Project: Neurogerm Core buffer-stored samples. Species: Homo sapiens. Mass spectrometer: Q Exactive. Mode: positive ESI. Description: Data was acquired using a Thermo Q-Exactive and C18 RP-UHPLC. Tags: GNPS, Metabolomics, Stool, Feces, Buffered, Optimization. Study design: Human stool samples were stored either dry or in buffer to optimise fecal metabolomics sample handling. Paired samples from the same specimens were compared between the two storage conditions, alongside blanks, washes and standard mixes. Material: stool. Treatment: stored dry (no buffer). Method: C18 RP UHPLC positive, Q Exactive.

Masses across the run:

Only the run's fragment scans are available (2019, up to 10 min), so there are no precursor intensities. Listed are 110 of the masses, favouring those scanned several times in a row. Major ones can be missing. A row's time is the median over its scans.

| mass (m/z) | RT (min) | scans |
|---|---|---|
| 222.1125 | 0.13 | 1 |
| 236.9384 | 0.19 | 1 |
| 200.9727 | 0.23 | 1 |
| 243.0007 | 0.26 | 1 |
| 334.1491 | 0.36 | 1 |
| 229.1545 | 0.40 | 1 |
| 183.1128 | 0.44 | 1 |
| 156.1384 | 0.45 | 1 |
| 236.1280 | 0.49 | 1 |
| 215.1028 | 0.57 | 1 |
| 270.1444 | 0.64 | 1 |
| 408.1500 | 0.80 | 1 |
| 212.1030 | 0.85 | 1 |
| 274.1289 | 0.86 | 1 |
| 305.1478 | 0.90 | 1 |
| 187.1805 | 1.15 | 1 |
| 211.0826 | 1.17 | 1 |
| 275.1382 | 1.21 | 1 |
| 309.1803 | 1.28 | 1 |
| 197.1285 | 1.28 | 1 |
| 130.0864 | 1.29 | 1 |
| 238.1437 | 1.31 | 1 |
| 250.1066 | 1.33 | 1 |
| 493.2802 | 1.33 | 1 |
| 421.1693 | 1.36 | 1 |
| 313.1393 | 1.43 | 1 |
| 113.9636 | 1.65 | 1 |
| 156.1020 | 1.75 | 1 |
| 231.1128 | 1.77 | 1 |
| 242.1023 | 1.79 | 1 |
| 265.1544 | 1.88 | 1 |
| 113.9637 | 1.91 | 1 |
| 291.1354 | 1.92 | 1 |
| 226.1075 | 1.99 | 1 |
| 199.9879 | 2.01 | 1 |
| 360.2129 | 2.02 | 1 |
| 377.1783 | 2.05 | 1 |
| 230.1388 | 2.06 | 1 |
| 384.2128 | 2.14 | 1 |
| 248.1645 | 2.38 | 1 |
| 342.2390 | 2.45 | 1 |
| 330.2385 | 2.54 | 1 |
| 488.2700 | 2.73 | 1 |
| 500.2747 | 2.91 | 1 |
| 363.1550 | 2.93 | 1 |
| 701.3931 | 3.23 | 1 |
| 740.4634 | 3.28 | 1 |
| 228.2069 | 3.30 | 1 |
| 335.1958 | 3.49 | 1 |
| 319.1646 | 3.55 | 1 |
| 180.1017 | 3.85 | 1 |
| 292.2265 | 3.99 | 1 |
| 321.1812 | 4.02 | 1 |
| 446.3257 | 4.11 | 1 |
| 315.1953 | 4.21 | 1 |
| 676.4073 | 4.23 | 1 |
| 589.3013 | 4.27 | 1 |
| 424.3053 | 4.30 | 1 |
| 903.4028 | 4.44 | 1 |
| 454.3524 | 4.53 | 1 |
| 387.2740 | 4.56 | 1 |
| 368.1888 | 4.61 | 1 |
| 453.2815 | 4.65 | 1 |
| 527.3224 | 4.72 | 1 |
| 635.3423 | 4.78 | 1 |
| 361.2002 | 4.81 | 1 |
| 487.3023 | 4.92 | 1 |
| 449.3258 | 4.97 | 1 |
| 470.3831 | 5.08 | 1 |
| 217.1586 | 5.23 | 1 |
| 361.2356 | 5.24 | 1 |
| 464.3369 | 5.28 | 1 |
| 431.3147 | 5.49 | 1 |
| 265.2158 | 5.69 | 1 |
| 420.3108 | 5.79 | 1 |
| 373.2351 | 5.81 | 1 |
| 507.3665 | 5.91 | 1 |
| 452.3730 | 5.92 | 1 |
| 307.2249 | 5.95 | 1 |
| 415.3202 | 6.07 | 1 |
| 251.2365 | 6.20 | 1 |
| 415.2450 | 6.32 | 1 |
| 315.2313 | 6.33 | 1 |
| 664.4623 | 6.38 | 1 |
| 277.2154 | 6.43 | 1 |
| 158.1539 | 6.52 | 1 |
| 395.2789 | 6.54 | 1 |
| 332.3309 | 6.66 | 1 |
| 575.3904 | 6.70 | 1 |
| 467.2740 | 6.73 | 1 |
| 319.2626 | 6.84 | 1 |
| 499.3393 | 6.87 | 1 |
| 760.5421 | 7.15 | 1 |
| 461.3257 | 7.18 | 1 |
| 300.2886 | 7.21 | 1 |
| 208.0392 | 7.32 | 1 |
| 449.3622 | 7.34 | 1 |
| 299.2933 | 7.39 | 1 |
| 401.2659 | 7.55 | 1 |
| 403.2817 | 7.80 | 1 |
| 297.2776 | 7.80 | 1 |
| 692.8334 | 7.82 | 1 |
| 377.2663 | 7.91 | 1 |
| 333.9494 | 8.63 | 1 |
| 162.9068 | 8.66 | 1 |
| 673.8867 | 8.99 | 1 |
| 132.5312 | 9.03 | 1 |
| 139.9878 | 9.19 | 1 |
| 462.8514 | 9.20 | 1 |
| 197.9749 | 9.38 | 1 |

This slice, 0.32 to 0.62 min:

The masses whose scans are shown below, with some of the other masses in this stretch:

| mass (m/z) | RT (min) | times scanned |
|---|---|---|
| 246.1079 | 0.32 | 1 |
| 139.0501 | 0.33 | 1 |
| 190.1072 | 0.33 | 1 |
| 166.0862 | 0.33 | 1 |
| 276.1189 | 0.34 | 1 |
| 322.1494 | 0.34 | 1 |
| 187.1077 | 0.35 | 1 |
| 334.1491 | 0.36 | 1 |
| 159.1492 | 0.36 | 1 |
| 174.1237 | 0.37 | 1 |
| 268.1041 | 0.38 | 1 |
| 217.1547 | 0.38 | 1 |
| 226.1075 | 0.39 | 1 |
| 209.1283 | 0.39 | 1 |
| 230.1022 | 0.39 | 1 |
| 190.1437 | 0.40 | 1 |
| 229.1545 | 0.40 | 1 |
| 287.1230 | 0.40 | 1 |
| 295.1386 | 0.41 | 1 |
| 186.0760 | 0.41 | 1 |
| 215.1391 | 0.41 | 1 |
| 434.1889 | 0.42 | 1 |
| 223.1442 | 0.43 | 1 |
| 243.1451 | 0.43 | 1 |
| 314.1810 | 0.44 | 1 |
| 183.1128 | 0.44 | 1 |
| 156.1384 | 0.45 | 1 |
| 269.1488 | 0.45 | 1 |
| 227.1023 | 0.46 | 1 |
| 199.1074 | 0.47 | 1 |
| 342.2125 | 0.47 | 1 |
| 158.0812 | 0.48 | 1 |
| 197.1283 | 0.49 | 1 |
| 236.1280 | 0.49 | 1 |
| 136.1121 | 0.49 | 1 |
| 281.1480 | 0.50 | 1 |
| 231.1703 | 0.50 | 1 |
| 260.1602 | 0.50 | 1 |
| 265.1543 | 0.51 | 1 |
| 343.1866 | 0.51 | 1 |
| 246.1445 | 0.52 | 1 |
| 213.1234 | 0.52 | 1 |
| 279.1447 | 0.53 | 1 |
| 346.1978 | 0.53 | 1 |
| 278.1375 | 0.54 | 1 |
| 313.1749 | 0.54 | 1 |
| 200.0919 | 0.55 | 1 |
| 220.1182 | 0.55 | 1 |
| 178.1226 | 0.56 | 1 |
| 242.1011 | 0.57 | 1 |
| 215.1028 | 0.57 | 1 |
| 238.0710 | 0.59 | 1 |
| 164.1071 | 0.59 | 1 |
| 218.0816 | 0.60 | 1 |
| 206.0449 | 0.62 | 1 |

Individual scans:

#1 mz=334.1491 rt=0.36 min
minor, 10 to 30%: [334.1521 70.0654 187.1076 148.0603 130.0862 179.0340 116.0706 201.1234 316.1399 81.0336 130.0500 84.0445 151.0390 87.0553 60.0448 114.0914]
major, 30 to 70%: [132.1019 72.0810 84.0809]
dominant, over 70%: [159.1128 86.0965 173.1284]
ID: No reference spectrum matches. Ranked ion formulas (unconfirmed): C15H20N5O4+, score 0.29. Losses from the precursor: H2O to 316.1399. Small ions: 130.0500 C5H8NO3+, 116.0706 C5H10NO2+, 87.0553 C3H7N2O+, 86.0965 C5H12N+, 84.0809 C5H10N+, 84.0445 C4H6NO+, 81.0336 C5H5O+, 72.0810 C4H10N+, 70.0654 C4H8N+, 60.0448 C2H6NO+. Commonly read as 86.0965 (leucine or isoleucine immonium), 84.0809 (lysine or pipecolate immonium), 84.0445 (glutamate or glutamine fragment), though other structures fit.

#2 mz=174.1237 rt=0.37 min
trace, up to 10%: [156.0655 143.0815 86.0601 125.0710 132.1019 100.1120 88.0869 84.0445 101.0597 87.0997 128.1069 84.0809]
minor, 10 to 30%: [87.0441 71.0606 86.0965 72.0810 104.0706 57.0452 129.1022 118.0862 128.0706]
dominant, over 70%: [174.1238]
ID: Likely formula C7H15N3O2 ([M+H]+, ion C7H16N3O2+). Estimated probability 0.80. Likely class: Carboxylic acids and derivatives.
Candidates for C7H15N3O2 [M+H]+, with the chance of each:
- CN=C(N)NC(C(=O)O)C(C)C (in silico) (0.05)
- CN=C(NC)NCCCC(=O)O (in silico) (0.04)
- NIO, CC(=N)NCCCC(N)C(=O)O (0.04)
- none of these (0.87)
Peak assignments:
- 57.0452 C2H5N2+
- 71.0606 C3H7N2+
- 72.0810 C4H10N+
- 84.0445 C4H6NO+
- 84.0809 C5H10N+
- 86.0601 C4H8NO+
- 86.0965 C5H12N+
- 87.0441 C4H7O2+
- 88.0869 C3H10N3+
- 100.1120 C6H14N+
- 101.0597 C5H9O2+
- 104.0706 C4H10NO2+
- 118.0862 C5H12NO2+
- 125.0710 C6H9N2O+
- 128.0706 C6H10NO2+
- 129.1022 C6H13N2O+
- 132.1019 C6H14NO2+
- 143.0815 C6H11N2O2+
- 174.1238 C7H16N3O2+ (precursor)

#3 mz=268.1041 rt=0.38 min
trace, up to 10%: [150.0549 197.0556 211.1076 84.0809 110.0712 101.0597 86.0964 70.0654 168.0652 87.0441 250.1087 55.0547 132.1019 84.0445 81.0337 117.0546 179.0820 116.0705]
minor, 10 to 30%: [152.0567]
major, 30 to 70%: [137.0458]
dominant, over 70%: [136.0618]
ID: Likely Adenosine, Nc1ncnc2c1ncn2C1OC(CO)C(O)C1O (C10H13N5O4, [M+H]+). Estimated probability 0.78. Likely class: Purine nucleosides.
Candidates for C10H13N5O4 [M+H]+, with the chance of each:
- Adenosine, Nc1ncnc2c1ncn2C1OC(CO)C(O)C1O (0.78)
- none of these (0.22)
Peak assignments:
- 136.0618 C5H6N5+ protonated adenine
- 137.0458 C5H5N4O+
- 150.0549 C8H8NO2+
- 152.0567 C5H6N5O+
- 197.0556 C8H9N2O4+

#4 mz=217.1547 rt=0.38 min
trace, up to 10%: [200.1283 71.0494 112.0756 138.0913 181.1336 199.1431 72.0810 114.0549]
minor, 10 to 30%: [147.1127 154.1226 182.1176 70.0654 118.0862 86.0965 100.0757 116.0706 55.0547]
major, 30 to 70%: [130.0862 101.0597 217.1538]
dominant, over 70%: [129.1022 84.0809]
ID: [M+H]+ of C10H20N2O3; a weak lead is Lys-C4:0, CCCC(=O)NC(CCCCN)C(=O)O or something close to it. Estimated probability 0.56. Likely class: Carboxylic acids and derivatives.
Peak assignments:
- 55.0547 C4H7+
- 70.0654 C4H8N+
- 71.0494 C4H7O+
- 72.0810 C4H10N+
- 84.0809 C5H10N+
- 86.0965 C5H12N+
- 100.0757 C5H10NO+
- 101.0597 C5H9O2+
- 112.0756 C6H10NO+
- 114.0549 C5H8NO2+
- 116.0706 C5H10NO2+
- 118.0862 C5H12NO2+
- 129.1022 C6H13N2O+
- 130.0862 C6H12NO2+
- 138.0913 C8H12NO+
- 147.1127 C6H15N2O2+
- 154.1226 C9H16NO+
- 181.1336 C10H17N2O+
- 182.1176 C10H16NO2+
- 199.1431 C10H19N2O2+
- 200.1283 C10H18NO3+
- 217.1538 C10H21N2O3+ (precursor)

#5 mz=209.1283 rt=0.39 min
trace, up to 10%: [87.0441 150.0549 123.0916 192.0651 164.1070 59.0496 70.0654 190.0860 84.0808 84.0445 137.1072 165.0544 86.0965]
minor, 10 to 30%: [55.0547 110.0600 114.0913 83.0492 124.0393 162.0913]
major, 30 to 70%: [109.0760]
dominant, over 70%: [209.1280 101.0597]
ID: Ion formula probably C11H17N2O2+. Estimated probability 0.84.
Peak assignments:
- 55.0547 C4H7+
- 59.0496 C3H7O+
- 70.0654 C4H8N+
- 83.0492 C5H7O+
- 84.0445 C4H6NO+
- 84.0808 C5H10N+
- 86.0965 C5H12N+
- 87.0441 C4H7O2+
- 101.0597 C5H9O2+
- 109.0760 C6H9N2+
- 110.0600 C6H8NO+
- 114.0913 C6H12NO+
- 123.0916 C7H11N2+
- 124.0393 C6H6NO2+
- 137.1072 C8H13N2+
- 150.0549 C8H8NO2+
- 162.0913 C10H12NO+
- 164.1070 C10H14NO+
- 209.1280 C11H17N2O2+ (precursor)

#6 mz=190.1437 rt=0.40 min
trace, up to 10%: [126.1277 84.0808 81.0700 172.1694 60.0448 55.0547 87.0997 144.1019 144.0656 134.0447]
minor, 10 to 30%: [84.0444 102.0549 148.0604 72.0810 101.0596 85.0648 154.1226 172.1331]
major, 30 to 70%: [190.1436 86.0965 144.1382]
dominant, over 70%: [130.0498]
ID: Ion formula probably C9H20NO3+. Another ion of the same compound would help confirm this. Estimated probability 0.86.
Peak assignments:
- 55.0547 C4H7+
- 60.0448 C2H6NO+
- 72.0810 C4H10N+
- 81.0700 C6H9+
- 84.0444 C4H6NO+
- 84.0808 C5H10N+
- 85.0648 C5H9O+
- 86.0965 C5H12N+
- 101.0596 C5H9O2+
- 102.0549 C4H8NO2+
- 126.1277 C8H16N+
- 144.1019 C7H14NO2+
- 144.1382 C8H18NO+
- 154.1226 C9H16NO+
- 172.1331 C9H18NO2+
- 190.1436 C9H20NO3+ (precursor)

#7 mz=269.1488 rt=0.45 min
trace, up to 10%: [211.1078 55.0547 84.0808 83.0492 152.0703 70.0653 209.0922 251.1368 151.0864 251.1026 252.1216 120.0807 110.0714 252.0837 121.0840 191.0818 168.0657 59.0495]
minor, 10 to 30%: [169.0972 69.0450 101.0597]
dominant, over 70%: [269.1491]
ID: Ion formula probably C13H21N2O4+. Estimated probability 0.81.
Peak assignments:
- 55.0547 C4H7+
- 59.0495 C3H7O+
- 69.0450 C3H5N2+
- 70.0653 C4H8N+
- 83.0492 C5H7O+
- 84.0808 C5H10N+
- 101.0597 C5H9O2+
- 120.0807 C8H10N+
- 151.0864 C8H11N2O+
- 152.0703 C8H10NO2+
- 168.0657 C8H10NO3+
- 169.0972 C8H13N2O2+
- 191.0818 C10H11N2O2+
- 209.0922 C10H13N2O3+
- 211.1078 C10H15N2O3+
- 252.1216 C13H18NO4+
- 269.1491 C13H21N2O4+ (precursor)

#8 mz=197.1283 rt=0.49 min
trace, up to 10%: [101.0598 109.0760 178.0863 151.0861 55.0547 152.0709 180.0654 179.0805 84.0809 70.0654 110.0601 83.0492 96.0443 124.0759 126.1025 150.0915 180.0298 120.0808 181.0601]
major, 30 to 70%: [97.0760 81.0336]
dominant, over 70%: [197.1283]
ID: Ion formula probably C10H17N2O2+. Estimated probability 0.59.
Peak assignments:
- 55.0547 C4H7+
- 70.0654 C4H8N+
- 81.0336 C5H5O+
- 83.0492 C5H7O+
- 84.0809 C5H10N+
- 96.0443 C5H6NO+
- 97.0760 C5H9N2+
- 101.0598 C5H9O2+
- 109.0760 C6H9N2+
- 110.0601 C6H8NO+
- 120.0808 C8H10N+
- 124.0759 C7H10NO+
- 150.0915 C9H12NO+
- 151.0861 C8H11N2O+
- 152.0709 C8H10NO2+
- 197.1283 C10H17N2O2+ (precursor)

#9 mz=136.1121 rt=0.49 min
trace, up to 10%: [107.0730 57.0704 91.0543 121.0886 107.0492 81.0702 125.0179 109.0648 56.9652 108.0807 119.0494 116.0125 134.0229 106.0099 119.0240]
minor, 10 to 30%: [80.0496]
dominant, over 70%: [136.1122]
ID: Ion formula C9H14N+; adduct and structure open. Estimated probability 0.99.
Peak assignments:
- 57.0704 C4H9+
- 80.0496 C5H6N+
- 81.0702 C6H9+
- 91.0543 C7H7+
- 107.0730 C7H9N+•
- 108.0807 C7H10N+
- 121.0886 C8H11N+•
- 136.1122 C9H14N+ (precursor)

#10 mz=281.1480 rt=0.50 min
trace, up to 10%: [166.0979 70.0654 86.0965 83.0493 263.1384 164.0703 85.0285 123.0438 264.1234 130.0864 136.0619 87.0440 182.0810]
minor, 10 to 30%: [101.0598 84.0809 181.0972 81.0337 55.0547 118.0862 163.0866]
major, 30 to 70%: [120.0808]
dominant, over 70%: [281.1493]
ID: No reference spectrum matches. Ranked ion formulas (unconfirmed): C14H21N2O4+, score 0.85. If right, neutral C14H20N2O4, [M+H]+. If C14H21N2O4+: peaks explained: 264.1234 C14H18NO4+, 263.1384 C14H19N2O3+, 182.0810 C9H12NO3+, 181.0972 C9H13N2O2+, 164.0703 C9H10NO2+, 163.0866 C9H11N2O+, 130.0864 C6H12NO2+, 123.0438 C7H7O2+, 120.0808 C8H10N+, 118.0862 C5H12NO2+, 101.0598 C5H9O2+, 87.0440 C4H7O2+, 86.0965 C5H12N+, 85.0285 C4H5O2+, 84.0809 C5H10N+, 83.0493 C5H7O+, 81.0337 C5H5O+, 70.0654 C4H8N+, 55.0547 C4H7+. Losses from the precursor: H2O to 263.1384.

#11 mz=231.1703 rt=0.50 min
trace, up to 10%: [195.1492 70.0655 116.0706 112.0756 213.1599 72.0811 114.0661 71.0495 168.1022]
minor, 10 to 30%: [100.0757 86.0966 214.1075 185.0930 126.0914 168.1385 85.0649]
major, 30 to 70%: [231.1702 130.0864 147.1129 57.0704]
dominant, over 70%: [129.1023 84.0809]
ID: Likely formula C11H22N2O3 ([M+H]+, ion C11H23N2O3+). Estimated probability 0.95. Likely class: Carboxylic acids and derivatives.
Candidates for C11H22N2O3 [M+H]+, with the chance of each:
- 6-amino-2-(3-methylbutanoylamino)hexanoic acid, CC(C)CC(=O)NC(CCCCN)C(=O)O (0.12)
- Lys-C5:0, CCCCC(=O)NC(CCCCN)C(=O)O (in silico) (0.12)
- 2-amino-6-(pentanoylamino)hexanoic acid, CCCCC(=O)NCCCCC(N)C(=O)O (in silico) (0.03)
- none of these (0.73)
Peak assignments:
- 57.0704 C4H9+
- 70.0655 C4H8N+
- 71.0495 C4H7O+
- 72.0811 C4H10N+
- 84.0809 C5H10N+
- 85.0649 C5H9O+
- 86.0966 C5H12N+
- 100.0757 C5H10NO+
- 112.0756 C6H10NO+
- 116.0706 C5H10NO2+
- 126.0914 C7H12NO+
- 129.1023 C6H13N2O+
- 130.0864 C6H12NO2+
- 147.1129 C6H15N2O2+
- 168.1022 C9H14NO2+
- 168.1385 C10H18NO+
- 195.1492 C11H19N2O+
- 213.1599 C11H21N2O2+
- 231.1702 C11H23N2O3+ (precursor)

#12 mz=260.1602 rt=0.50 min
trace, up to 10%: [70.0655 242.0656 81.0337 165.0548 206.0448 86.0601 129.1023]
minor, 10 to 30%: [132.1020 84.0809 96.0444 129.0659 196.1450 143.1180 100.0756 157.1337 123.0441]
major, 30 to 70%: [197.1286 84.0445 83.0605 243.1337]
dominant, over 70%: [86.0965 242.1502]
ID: Likely formula C11H21N3O4 ([M+H]+, ion C11H22N3O4+). Estimated probability 0.95. Likely class: Carboxylic acids and derivatives.
Candidates for C11H21N3O4 [M+H]+, with the chance of each:
- Gln-Ile, CCC(C)C(NC(=O)C(N)CCC(N)=O)C(=O)O (0.10)
- Gln-Leu, CC(C)CC(NC(=O)C(N)CCC(N)=O)C(=O)O (0.06)
- none of these (0.84)
Peak assignments:
- 70.0655 C4H8N+
- 81.0337 C5H5O+
- 83.0605 C4H7N2+
- 84.0445 C4H6NO+
- 84.0809 C5H10N+
- 86.0601 C4H8NO+
- 86.0965 C5H12N+
- 96.0444 C5H6NO+
- 100.0756 C5H10NO+
- 123.0441 C7H7O2+
- 129.0659 C5H9N2O2+
- 129.1023 C6H13N2O+
- 132.1020 C6H14NO2+
- 143.1180 C7H15N2O+
- 157.1337 C8H17N2O+
- 196.1450 C10H18N3O+
- 197.1286 C10H17N2O2+
- 242.1502 C11H20N3O3+
- 243.1337 C11H19N2O4+

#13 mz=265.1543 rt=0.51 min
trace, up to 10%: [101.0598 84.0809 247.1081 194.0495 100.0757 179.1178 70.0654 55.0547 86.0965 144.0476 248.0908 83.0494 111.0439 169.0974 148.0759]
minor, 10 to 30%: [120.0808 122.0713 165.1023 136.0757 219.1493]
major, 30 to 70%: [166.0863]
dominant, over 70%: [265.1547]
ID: Likely formula C14H20N2O3 ([M+H]+, ion C14H21N2O3+). Estimated probability 0.91.
Candidates for C14H20N2O3 [M+H]+, with the chance of each:
- 2-(5-aminopentanoylamino)-3-phenylpropanoic acid, NCCCCC(=O)NC(Cc1ccccc1)C(=O)O (0.21)
- CC(C)C(NC(=O)CNCc1ccccc1)C(=O)O (0.07)
- Valylphenylalanine, CC(C)C(N)C(=O)NC(Cc1ccccc1)C(=O)O (0.04)
- none of these (0.68)
Peak assignments:
- 55.0547 C4H7+
- 70.0654 C4H8N+
- 83.0494 C5H7O+
- 84.0809 C5H10N+
- 86.0965 C5H12N+
- 100.0757 C5H10NO+
- 101.0598 C5H9O2+
- 111.0439 C6H7O2+
- 120.0808 C8H10N+
- 136.0757 C8H10NO+
- 148.0759 C9H10NO+
- 165.1023 C9H13N2O+
- 166.0863 C9H12NO2+
- 169.0974 C8H13N2O2+
- 179.1178 C10H15N2O+
- 219.1493 C13H19N2O+
- 265.1547 C14H21N2O3+ (precursor)

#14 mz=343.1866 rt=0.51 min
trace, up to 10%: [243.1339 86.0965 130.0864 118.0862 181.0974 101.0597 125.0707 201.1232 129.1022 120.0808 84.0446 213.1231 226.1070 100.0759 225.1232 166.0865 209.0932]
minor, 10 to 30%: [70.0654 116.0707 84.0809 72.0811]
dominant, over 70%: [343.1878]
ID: Ion C16H27N2O6+; neutral C16H26N2O6, RDBE 5; structure open.
Peak assignments:
- 70.0654 C4H8N+
- 72.0811 C4H10N+
- 84.0446 C4H6NO+
- 84.0809 C5H10N+
- 86.0965 C5H12N+
- 100.0759 C5H10NO+
- 101.0597 C5H9O2+
- 116.0707 C5H10NO2+
- 118.0862 C5H12NO2+
- 120.0808 C8H10N+
- 125.0707 C6H9N2O+
- 129.1022 C6H13N2O+
- 130.0864 C6H12NO2+
- 166.0865 C9H12NO2+
- 181.0974 C9H13N2O2+
- 201.1232 C9H17N2O3+
- 209.0932 C10H13N2O3+
- 213.1231 C10H17N2O3+
- 225.1232 C11H17N2O3+
- 226.1070 C11H16NO4+
- 243.1339 C11H19N2O4+
- 343.1878 C16H27N2O6+ (precursor)

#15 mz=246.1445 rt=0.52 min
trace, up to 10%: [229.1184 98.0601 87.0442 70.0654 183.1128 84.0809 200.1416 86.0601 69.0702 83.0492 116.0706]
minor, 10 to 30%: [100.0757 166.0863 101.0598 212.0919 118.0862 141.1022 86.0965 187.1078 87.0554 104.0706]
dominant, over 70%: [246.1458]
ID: Likely formula C10H19N3O4 ([M+H]+, ion C10H20N3O4+). Estimated probability 0.99. Likely class: Carboxylic acids and derivatives.
Candidates for C10H19N3O4 [M+H]+, with the chance of each:
- Asparaginyl-Isoleucine, CCC(C)C(NC(=O)C(N)CC(N)=O)C(=O)O (0.06)
- Asn-Leu, CC(C)CC(NC(=O)C(N)CC(N)=O)C(=O)O (0.05)
- none of these (0.89)
Peak assignments:
- 69.0702 C5H9+
- 70.0654 C4H8N+
- 83.0492 C5H7O+
- 84.0809 C5H10N+
- 86.0601 C4H8NO+
- 86.0965 C5H12N+
- 87.0442 C4H7O2+
- 87.0554 C3H7N2O+
- 98.0601 C5H8NO+
- 100.0757 C5H10NO+
- 101.0598 C5H9O2+
- 104.0706 C4H10NO2+
- 116.0706 C5H10NO2+
- 118.0862 C5H12NO2+
- 141.1022 C7H13N2O+
- 166.0863 C9H12NO2+
- 183.1128 C9H15N2O2+
- 187.1078 C8H15N2O3+
- 229.1184 C10H17N2O4+
- 246.1458 C10H20N3O4+ (precursor)

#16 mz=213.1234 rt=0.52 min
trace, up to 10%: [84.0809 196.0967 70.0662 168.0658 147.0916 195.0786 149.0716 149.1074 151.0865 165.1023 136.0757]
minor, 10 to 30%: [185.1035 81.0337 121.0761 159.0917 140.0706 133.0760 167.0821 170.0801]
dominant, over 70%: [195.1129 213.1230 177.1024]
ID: Ion formula C10H17N2O3+; adduct and structure open. Estimated probability 1.00.
Peak assignments:
- 81.0337 C5H5O+
- 84.0809 C5H10N+
- 121.0761 C7H9N2+
- 133.0760 C8H9N2+
- 136.0757 C8H10NO+
- 140.0706 C7H10NO2+
- 147.0916 C9H11N2+
- 149.0716 C8H9N2O+
- 149.1074 C9H13N2+
- 151.0865 C8H11N2O+
- 159.0917 C10H11N2+
- 165.1023 C9H13N2O+
- 167.0821 C8H11N2O2+
- 168.0658 C8H10NO3+
- 177.1024 C10H13N2O+
- 195.1129 C10H15N2O2+
- 196.0967 C10H14NO3+
- 213.1230 C10H17N2O3+ (precursor)

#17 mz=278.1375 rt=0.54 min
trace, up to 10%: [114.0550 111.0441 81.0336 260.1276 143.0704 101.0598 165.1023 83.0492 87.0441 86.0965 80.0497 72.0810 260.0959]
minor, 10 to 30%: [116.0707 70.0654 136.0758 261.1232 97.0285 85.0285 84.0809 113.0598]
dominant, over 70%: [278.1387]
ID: Ion formula C15H20NO4+; adduct and structure open. Estimated probability 0.96.
Peak assignments:
- 70.0654 C4H8N+
- 72.0810 C4H10N+
- 80.0497 C5H6N+
- 81.0336 C5H5O+
- 83.0492 C5H7O+
- 84.0809 C5H10N+
- 85.0285 C4H5O2+
- 86.0965 C5H12N+
- 87.0441 C4H7O2+
- 97.0285 C5H5O2+
- 101.0598 C5H9O2+
- 111.0441 C6H7O2+
- 113.0598 C6H9O2+
- 114.0550 C5H8NO2+
- 116.0707 C5H10NO2+
- 136.0758 C8H10NO+
- 143.0704 C7H11O3+
- 260.1276 C15H18NO3+
- 278.1387 C15H20NO4+ (precursor)

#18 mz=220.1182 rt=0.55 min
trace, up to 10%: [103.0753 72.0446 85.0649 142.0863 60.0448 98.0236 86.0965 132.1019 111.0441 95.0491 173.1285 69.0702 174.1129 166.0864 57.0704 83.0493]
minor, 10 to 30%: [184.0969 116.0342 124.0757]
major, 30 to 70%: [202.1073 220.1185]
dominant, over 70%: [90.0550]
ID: C9H17NO5, seen as [M+H]+. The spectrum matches pantothenic acid, OC(=O)CCNC(=O)C(O)C(C)(C)CO (MSI level 2). No standard was run, so an isomer is possible. Compound class: Organooxygen compounds.
Peak assignments:
- 57.0704 C4H9+
- 69.0702 C5H9+
- 72.0446 C3H6NO+
- 83.0493 C5H7O+
- 85.0649 C5H9O+
- 86.0965 C5H12N+
- 90.0550 C3H8NO2+
- 95.0491 C6H7O+
- 98.0236 C4H4NO2+
- 103.0753 C5H11O2+ (piece *C(O)C(C)(C)CO)
- 116.0342 C4H6NO3+ (piece *C(=O)NCCC(=O)O)
- 124.0757 C7H10NO+
- 142.0863 C7H12NO2+
- 166.0864 C9H12NO2+
- 174.1129 C8H16NO3+
- 184.0969 C9H14NO3+
- 202.1073 C9H16NO4+
- 220.1185 C9H18NO5+ (precursor)

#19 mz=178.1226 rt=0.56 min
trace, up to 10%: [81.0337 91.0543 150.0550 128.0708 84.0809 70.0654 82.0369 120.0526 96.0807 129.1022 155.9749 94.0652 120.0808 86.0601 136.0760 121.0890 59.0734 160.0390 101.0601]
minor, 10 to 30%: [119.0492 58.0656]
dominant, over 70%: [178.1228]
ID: Likely formula C11H16NO ([M]+, ion C11H16NO+). Estimated probability 0.84.
Candidates for C11H16NO [M]+, with the chance of each:
- trimethyl(phenacyl)azanium, C[N+](C)(C)CC(=O)c1ccccc1 (0.44)
- (2-formylphenyl)methyl-trimethylazanium, C[N+](C)(C)Cc1ccccc1C=O (0.11)
- (3-formylphenyl)methyl-trimethylazanium, C[N+](C)(C)Cc1cccc(C=O)c1 (0.08)
- (4-formylphenyl)methyl-trimethylazanium, C[N+](C)(C)Cc1ccc(C=O)cc1 (0.03)
- none of these (0.34)
Peak assignments:
- 58.0656 C3H8N+
- 70.0654 C4H8N+
- 81.0337 C5H5O+
- 84.0809 C5H10N+
- 91.0543 C7H7+
- 94.0652 C6H8N+
- 96.0807 C6H10N+
- 119.0492 C8H7O+
- 120.0808 C8H10N+
- 178.1228 C11H16NO+ (precursor)

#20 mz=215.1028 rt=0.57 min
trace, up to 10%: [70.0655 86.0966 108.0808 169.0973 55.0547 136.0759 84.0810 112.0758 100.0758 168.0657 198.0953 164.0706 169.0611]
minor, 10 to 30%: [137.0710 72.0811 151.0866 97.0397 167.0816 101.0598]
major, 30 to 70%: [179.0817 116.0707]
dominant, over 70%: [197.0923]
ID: Likely formula C9H14N2O4 ([M+H]+, ion C9H15N2O4+). Estimated probability 0.91.
Candidates for C9H14N2O4 [M+H]+, with the chance of each:
- O=C(O)CCCC1OCC2NC(=O)NC21 (in silico) (0.09)
- O=C1NC(O)C=CN1C1CCC(CO)O1 (0.04)
- O=C(O)CCC1(C2CC2)NC(O)NC1=O (0.03)
- none of these (0.84)
Peak assignments:
- 55.0547 C4H7+
- 70.0655 C4H8N+
- 72.0811 C4H10N+
- 84.0810 C5H10N+
- 86.0966 C5H12N+
- 97.0397 C4H5N2O+
- 100.0758 C5H10NO+
- 101.0598 C5H9O2+
- 108.0808 C7H10N+
- 112.0758 C6H10NO+
- 116.0707 C5H10NO2+
- 136.0759 C8H10NO+
- 137.0710 C7H9N2O+
- 151.0866 C8H11N2O+
- 167.0816 C8H11N2O2+
- 168.0657 C8H10NO3+
- 169.0973 C8H13N2O2+
- 179.0817 C9H11N2O2+
- 197.0923 C9H13N2O3+

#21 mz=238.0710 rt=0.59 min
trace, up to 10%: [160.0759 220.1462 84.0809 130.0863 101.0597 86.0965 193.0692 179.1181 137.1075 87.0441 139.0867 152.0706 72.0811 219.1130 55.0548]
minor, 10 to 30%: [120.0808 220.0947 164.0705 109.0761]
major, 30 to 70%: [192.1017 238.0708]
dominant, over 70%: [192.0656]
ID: Likely formula C11H11NO5 ([M+H]+, ion C11H12NO5+). Estimated probability 0.94.
Peak assignments:
- 87.0441 C4H7O2+
- 101.0597 C5H9O2+
- 120.0808 C8H10N+
- 152.0706 C8H10NO2+
- 160.0759 C10H10NO+
- 164.0705 C9H10NO2+
- 192.0656 C10H10NO3+
- 238.0708 C11H12NO5+ (precursor)

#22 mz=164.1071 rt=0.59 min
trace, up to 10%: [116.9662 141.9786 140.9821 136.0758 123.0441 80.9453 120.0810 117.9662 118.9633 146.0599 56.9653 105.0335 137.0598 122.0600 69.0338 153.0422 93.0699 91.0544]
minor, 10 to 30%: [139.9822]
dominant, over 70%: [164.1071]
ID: Ion formula probably C10H14NO+.

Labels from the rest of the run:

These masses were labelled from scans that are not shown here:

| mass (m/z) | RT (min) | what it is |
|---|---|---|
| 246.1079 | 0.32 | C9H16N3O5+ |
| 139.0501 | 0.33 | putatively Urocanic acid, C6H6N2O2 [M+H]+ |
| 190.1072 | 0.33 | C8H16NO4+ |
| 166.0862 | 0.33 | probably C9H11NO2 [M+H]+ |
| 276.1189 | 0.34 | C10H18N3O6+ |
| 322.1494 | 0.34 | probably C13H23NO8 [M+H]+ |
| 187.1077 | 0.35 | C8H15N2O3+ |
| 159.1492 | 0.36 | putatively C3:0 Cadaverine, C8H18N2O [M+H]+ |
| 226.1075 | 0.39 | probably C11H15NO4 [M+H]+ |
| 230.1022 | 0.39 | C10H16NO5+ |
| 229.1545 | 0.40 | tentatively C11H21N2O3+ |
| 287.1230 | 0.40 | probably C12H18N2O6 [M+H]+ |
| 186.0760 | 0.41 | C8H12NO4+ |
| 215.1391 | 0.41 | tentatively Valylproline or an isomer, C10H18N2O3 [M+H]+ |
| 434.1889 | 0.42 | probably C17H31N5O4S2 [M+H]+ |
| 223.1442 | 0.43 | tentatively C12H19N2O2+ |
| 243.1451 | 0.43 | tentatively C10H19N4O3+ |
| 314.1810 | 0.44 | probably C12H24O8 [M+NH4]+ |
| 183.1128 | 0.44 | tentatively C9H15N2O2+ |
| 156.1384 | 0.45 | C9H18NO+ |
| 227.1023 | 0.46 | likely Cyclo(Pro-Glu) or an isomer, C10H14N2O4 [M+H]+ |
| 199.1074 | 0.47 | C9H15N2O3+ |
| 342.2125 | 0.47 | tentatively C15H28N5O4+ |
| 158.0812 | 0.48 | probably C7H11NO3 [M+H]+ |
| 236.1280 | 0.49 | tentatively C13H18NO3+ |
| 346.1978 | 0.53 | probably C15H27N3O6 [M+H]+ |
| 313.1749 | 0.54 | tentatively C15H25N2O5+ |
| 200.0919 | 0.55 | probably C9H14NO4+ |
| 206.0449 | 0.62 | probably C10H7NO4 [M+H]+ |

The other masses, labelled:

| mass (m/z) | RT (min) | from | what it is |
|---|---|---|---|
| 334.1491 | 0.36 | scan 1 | unknown |
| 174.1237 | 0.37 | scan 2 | probably C7H15N3O2 [M+H]+ |
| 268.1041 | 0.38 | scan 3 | likely Adenosine, C10H13N5O4 [M+H]+ |
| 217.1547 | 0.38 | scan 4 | tentatively Lys-C4:0 or an isomer, C10H20N2O3 [M+H]+ |
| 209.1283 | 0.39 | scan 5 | tentatively C11H17N2O2+ |
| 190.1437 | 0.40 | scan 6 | tentatively C9H20NO3+ |
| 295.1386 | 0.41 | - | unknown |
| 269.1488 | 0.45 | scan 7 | tentatively C13H21N2O4+ |
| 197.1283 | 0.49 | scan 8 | tentatively C10H17N2O2+ |
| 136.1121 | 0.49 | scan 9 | C9H14N+ |
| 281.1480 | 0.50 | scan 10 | unknown |
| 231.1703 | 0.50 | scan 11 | probably C11H22N2O3 [M+H]+ |
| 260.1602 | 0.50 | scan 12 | probably C11H21N3O4 [M+H]+ |
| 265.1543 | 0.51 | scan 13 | probably C14H20N2O3 [M+H]+ |
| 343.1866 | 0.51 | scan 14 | C16H27N2O6+ |
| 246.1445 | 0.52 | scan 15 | probably C10H19N3O4 [M+H]+ |
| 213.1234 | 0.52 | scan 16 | C10H17N2O3+ |
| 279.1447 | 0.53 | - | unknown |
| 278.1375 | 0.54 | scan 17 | C15H20NO4+ |
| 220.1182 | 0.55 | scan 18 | putatively pantothenic acid, C9H17NO5 [M+H]+ |
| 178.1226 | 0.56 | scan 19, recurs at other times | probably C11H16NO [M]+ (perhaps background, or a peak's tail) |
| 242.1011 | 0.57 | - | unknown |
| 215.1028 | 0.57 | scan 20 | probably C9H14N2O4 [M+H]+ |
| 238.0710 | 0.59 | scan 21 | probably C11H11NO5 [M+H]+ |
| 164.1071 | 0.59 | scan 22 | tentatively C10H14NO+ |
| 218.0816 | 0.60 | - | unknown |